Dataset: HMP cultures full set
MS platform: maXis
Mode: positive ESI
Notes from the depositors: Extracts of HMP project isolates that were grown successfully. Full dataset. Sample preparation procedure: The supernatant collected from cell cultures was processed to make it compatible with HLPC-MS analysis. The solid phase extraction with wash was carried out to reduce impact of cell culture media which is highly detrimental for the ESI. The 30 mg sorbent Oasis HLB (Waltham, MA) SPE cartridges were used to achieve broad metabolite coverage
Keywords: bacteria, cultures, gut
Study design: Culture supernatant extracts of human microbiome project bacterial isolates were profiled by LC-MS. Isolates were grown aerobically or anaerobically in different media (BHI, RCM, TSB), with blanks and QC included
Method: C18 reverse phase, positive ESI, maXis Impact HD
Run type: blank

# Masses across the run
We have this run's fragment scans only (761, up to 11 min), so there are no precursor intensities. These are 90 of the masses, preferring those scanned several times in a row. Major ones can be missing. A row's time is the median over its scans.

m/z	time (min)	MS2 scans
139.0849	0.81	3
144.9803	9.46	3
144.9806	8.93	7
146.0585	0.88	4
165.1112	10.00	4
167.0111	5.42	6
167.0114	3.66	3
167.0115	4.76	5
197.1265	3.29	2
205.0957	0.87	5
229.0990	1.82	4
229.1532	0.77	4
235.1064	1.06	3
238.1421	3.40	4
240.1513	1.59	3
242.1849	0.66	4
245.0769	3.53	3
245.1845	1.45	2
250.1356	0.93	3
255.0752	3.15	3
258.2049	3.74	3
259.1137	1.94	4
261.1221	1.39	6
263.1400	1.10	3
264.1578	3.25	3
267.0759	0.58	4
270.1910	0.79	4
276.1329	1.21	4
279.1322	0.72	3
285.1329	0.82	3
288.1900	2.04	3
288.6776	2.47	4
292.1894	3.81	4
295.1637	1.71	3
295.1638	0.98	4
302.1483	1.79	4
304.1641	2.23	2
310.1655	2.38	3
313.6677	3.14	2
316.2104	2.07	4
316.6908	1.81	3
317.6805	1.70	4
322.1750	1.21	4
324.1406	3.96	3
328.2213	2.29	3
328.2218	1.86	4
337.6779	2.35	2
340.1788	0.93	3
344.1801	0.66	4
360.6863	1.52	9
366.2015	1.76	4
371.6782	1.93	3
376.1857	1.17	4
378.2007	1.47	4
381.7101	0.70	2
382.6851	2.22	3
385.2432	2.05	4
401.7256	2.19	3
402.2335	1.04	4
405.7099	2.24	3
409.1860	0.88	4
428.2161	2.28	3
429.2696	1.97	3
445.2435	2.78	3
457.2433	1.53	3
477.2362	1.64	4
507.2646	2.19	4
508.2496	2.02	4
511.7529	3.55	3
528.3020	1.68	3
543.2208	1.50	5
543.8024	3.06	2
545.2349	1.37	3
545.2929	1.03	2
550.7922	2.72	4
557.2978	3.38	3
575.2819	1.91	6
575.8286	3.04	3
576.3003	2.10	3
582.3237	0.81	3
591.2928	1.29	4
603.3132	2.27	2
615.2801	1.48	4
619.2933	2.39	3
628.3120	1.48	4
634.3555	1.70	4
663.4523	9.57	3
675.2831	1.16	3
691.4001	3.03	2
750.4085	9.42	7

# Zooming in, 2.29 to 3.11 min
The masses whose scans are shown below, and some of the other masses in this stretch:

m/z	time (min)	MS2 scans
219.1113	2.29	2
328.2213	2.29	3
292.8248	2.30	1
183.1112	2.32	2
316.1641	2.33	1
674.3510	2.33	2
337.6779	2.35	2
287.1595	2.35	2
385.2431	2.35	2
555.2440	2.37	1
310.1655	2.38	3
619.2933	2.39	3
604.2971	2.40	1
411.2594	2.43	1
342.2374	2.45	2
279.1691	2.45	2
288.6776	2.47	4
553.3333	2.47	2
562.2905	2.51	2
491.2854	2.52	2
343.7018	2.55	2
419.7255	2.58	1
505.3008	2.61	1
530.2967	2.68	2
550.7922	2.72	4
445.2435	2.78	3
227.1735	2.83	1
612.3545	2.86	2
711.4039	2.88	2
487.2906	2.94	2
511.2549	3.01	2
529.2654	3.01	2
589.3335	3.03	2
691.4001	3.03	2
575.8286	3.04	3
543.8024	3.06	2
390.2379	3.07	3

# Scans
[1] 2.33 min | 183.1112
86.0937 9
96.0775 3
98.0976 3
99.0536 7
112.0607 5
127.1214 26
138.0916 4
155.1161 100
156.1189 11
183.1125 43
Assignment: Ion formula probably C9H15N2O2+. A better scan would help confirm this.

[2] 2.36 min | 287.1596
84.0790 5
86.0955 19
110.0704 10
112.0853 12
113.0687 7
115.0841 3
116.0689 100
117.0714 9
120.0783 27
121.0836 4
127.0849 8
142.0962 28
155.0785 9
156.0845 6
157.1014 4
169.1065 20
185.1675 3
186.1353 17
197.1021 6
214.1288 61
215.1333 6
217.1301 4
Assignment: Ion formula probably C13H23N2O5+. The call may need more than this one scan.

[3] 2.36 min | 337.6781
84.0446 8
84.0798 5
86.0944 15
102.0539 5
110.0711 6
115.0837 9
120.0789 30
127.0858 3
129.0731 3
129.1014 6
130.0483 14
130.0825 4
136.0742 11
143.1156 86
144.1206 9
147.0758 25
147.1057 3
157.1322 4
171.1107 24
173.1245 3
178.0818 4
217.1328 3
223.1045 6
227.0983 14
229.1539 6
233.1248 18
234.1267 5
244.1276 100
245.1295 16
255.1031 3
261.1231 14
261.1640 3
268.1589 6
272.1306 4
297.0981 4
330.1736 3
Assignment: By mass alone: 84.0798 C5H10N+, 84.0446 C4H6NO+.

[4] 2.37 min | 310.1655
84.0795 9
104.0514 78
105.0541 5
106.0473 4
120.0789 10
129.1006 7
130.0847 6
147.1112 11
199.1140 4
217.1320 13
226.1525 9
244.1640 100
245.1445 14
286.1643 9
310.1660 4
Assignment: By mass alone: 84.0795 C5H10N+.

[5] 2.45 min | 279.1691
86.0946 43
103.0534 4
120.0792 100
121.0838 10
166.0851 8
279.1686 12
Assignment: Ion formula probably C15H23N2O3+. A better scan would help confirm this.

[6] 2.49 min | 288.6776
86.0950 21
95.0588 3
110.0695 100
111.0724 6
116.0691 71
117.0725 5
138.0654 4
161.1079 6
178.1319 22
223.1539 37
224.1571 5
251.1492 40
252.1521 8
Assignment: By mass alone: 86.0950 C5H12N+. Possible markers: 86.0950 (leucine or isoleucine immonium).

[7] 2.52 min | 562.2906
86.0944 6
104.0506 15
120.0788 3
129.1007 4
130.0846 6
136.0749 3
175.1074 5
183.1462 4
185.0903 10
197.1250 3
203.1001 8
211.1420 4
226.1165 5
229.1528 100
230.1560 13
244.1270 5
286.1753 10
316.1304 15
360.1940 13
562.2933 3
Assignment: Ion C24H44N5O8S+, likely [M+H]+ of C24H43N5O8S; structure open. Confidence 0.87.
Peak formulas, by exact mass:
  m/z 562.2933 precursor
  m/z 360.1940 C16H30N3O4S+
  m/z 316.1304 C13H22N3O4S+
  m/z 286.1753 C13H24N3O4+
  m/z 226.1165 C10H16N3O3+
  m/z 175.1074 C7H15N2O3+

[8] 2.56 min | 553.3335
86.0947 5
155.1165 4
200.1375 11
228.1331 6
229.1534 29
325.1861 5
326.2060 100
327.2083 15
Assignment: [M+H]+ of C26H44N6O7; a weak lead is CCC(C)C(NC(=O)C(N)CC(N)=O)C(=O)N1CCCC1C(=O)N1CCCC1C(=O)NC(CC(C)C)C(=O)O or something close to it. Confidence 0.53. Likely class: Polypeptides.
Peak formulas, by exact mass:
  m/z 326.2060 C16H28N3O4+
  m/z 325.1861 C15H25N4O4+
  m/z 229.1534 C11H21N2O3+
  m/z 228.1331 C10H18N3O3+

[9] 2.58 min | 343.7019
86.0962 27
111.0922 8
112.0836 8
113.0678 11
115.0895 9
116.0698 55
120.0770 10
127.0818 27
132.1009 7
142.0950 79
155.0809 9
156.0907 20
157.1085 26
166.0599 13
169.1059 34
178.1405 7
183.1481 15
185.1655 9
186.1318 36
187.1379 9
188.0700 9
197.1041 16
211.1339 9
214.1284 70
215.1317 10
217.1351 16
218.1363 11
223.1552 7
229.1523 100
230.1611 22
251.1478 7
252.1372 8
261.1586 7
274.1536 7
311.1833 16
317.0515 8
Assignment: By mass alone: 116.0698 C5H10NO2+, 111.0922 C6H11N2+, 86.0962 C5H12N+. Possible markers: 86.0962 (leucine or isoleucine immonium).

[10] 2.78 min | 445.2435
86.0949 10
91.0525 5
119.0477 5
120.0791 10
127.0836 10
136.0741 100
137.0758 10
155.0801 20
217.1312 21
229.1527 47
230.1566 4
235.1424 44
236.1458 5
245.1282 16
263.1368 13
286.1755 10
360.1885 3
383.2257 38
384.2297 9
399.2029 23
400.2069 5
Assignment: Neutral losses: C2H6O to 399.2029. By mass alone: 86.0949 C5H12N+.

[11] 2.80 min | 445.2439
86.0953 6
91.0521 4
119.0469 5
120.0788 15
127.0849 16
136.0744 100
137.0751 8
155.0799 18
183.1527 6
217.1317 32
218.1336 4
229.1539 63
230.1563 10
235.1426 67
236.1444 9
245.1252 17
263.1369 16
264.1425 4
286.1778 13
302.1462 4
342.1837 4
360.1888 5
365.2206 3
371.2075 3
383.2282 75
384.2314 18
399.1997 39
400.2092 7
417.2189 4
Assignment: Neutral losses: C2H6O to 399.1997. By mass alone: 86.0953 C5H12N+.

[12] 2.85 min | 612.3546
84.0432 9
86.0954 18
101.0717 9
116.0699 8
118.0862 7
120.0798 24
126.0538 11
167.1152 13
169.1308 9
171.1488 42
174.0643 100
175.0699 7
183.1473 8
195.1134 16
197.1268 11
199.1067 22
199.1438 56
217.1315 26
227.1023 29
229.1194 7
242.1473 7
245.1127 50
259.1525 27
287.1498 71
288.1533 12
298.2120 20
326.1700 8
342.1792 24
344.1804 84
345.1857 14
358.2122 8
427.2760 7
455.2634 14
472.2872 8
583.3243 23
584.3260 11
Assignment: By mass alone: 118.0862 C5H12NO2+, 116.0699 C5H10NO2+, 101.0717 C4H9N2O+, 86.0954 C5H12N+. Possible markers: 86.0954 (leucine or isoleucine immonium).

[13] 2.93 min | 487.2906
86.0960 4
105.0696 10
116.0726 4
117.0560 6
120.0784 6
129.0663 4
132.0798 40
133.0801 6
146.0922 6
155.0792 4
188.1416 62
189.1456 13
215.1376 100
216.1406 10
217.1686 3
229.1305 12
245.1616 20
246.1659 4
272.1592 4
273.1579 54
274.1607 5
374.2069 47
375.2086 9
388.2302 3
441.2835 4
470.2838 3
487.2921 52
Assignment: Ion C26H39N4O5+, likely [M+H]+ of C26H38N4O5; structure open. Confidence 0.76.
Peak formulas, by exact mass:
  m/z 487.2921 precursor
  m/z 441.2835 C25H37N4O3+ (CH2O2 lost)
  m/z 374.2069 C20H28N3O4+
  m/z 273.1579 C16H21N2O2+
  m/z 215.1376 C10H19N2O3+
  m/z 188.1416 C13H18N+
  m/z 146.0922 C5H12N3O2+
  m/z 132.0798 C9H10N+
  m/z 129.0663 C5H9N2O2+
  m/z 105.0696 C8H9+
  m/z 86.0960 C5H12N+

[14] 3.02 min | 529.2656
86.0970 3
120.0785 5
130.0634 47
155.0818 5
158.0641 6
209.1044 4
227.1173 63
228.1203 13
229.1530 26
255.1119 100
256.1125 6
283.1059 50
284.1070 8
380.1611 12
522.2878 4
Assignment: Ion formula probably C27H37N4O7+. Another ion of the same compound would help confirm this. Confidence 0.86.
Peak formulas, by exact mass:
  m/z 283.1059 C16H15N2O3+
  m/z 255.1119 C15H15N2O2+
  m/z 229.1530 C11H21N2O3+
  m/z 227.1173 C14H15N2O+
  m/z 155.0818 C7H11N2O2+

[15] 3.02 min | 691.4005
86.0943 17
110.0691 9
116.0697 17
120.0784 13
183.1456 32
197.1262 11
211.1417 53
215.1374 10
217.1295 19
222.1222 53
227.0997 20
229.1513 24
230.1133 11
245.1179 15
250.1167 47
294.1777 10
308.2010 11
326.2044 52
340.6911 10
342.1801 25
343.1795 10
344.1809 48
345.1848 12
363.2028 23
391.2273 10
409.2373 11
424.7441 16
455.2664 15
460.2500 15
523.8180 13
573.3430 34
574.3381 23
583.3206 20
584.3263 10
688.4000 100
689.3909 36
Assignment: By mass alone: 116.0697 C5H10NO2+.

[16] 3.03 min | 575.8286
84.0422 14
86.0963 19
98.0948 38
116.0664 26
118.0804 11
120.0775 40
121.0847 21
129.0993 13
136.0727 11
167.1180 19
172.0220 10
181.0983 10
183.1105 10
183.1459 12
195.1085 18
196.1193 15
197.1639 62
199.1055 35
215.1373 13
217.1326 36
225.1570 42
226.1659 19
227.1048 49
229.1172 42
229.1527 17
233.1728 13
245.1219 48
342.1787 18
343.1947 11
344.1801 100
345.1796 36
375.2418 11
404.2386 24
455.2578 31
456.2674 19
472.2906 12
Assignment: By mass alone: 121.0847 C5H13O3+, 86.0963 C5H12N+. Possible markers: 86.0963 (leucine or isoleucine immonium).

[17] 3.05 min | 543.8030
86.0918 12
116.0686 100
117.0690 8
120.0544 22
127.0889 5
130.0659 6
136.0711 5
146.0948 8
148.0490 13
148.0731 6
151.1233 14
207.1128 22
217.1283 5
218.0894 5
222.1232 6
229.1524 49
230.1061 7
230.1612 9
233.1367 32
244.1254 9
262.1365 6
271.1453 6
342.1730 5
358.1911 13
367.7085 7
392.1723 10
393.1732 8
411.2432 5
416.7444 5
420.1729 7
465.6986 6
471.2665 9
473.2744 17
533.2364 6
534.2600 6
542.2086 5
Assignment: By mass alone: 151.1233 C9H15N2+, 130.0659 C9H8N+.

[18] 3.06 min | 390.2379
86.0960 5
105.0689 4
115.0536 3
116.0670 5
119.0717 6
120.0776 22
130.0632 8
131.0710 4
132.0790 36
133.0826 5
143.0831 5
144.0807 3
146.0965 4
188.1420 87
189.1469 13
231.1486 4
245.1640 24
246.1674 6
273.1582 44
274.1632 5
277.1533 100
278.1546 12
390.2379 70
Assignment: Ion formula probably C21H32N3O4+. Confidence 0.78.
Peak formulas, by exact mass:
  m/z 390.2379 precursor
  m/z 277.1533 C15H21N2O3+
  m/z 273.1582 C16H21N2O2+
  m/z 245.1640 C15H21N2O+
  m/z 231.1486 C14H19N2O+
  m/z 188.1420 C13H18N+
  m/z 105.0689 C8H9+
  m/z 86.0960 C5H12N+

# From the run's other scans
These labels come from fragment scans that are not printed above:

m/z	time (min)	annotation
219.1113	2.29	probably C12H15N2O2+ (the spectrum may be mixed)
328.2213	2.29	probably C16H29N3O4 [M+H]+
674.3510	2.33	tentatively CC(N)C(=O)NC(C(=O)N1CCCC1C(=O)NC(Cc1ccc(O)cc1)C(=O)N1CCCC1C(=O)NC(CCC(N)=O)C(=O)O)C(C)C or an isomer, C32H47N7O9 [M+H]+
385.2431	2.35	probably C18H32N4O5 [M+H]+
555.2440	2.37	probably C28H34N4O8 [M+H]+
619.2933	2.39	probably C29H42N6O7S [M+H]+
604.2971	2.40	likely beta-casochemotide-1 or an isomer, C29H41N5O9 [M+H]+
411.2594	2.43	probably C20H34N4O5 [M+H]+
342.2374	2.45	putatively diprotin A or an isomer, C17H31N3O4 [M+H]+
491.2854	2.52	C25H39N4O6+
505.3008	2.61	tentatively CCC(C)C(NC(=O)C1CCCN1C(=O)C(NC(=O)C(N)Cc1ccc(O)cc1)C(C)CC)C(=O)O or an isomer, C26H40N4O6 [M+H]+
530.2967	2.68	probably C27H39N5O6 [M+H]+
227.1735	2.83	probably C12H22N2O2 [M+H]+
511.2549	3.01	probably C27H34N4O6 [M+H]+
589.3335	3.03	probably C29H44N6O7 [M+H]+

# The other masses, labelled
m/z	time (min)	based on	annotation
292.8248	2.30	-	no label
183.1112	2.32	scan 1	tentatively C9H15N2O2+
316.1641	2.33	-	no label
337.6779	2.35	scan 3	no label
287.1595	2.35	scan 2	tentatively C13H23N2O5+
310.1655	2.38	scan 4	no label
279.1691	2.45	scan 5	tentatively C15H23N2O3+
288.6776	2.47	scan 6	no label
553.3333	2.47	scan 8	tentatively CCC(C)C(NC(=O)C(N)CC(N)=O)C(=O)N1CCCC1C(=O)N1CCCC1C(=O)NC(CC(C)C)C(=O)O or an isomer, C26H44N6O7 [M+H]+
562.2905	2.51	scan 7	probably C24H43N5O8S [M+H]+
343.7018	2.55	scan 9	no label
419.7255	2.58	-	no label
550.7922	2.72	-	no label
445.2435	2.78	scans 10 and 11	no label
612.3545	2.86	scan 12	no label
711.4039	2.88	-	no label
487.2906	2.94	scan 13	probably C26H38N4O5 [M+H]+
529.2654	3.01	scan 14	tentatively C27H37N4O7+
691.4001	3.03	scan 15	no label
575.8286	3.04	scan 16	no label
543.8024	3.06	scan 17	no label
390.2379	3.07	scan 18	tentatively C21H32N3O4+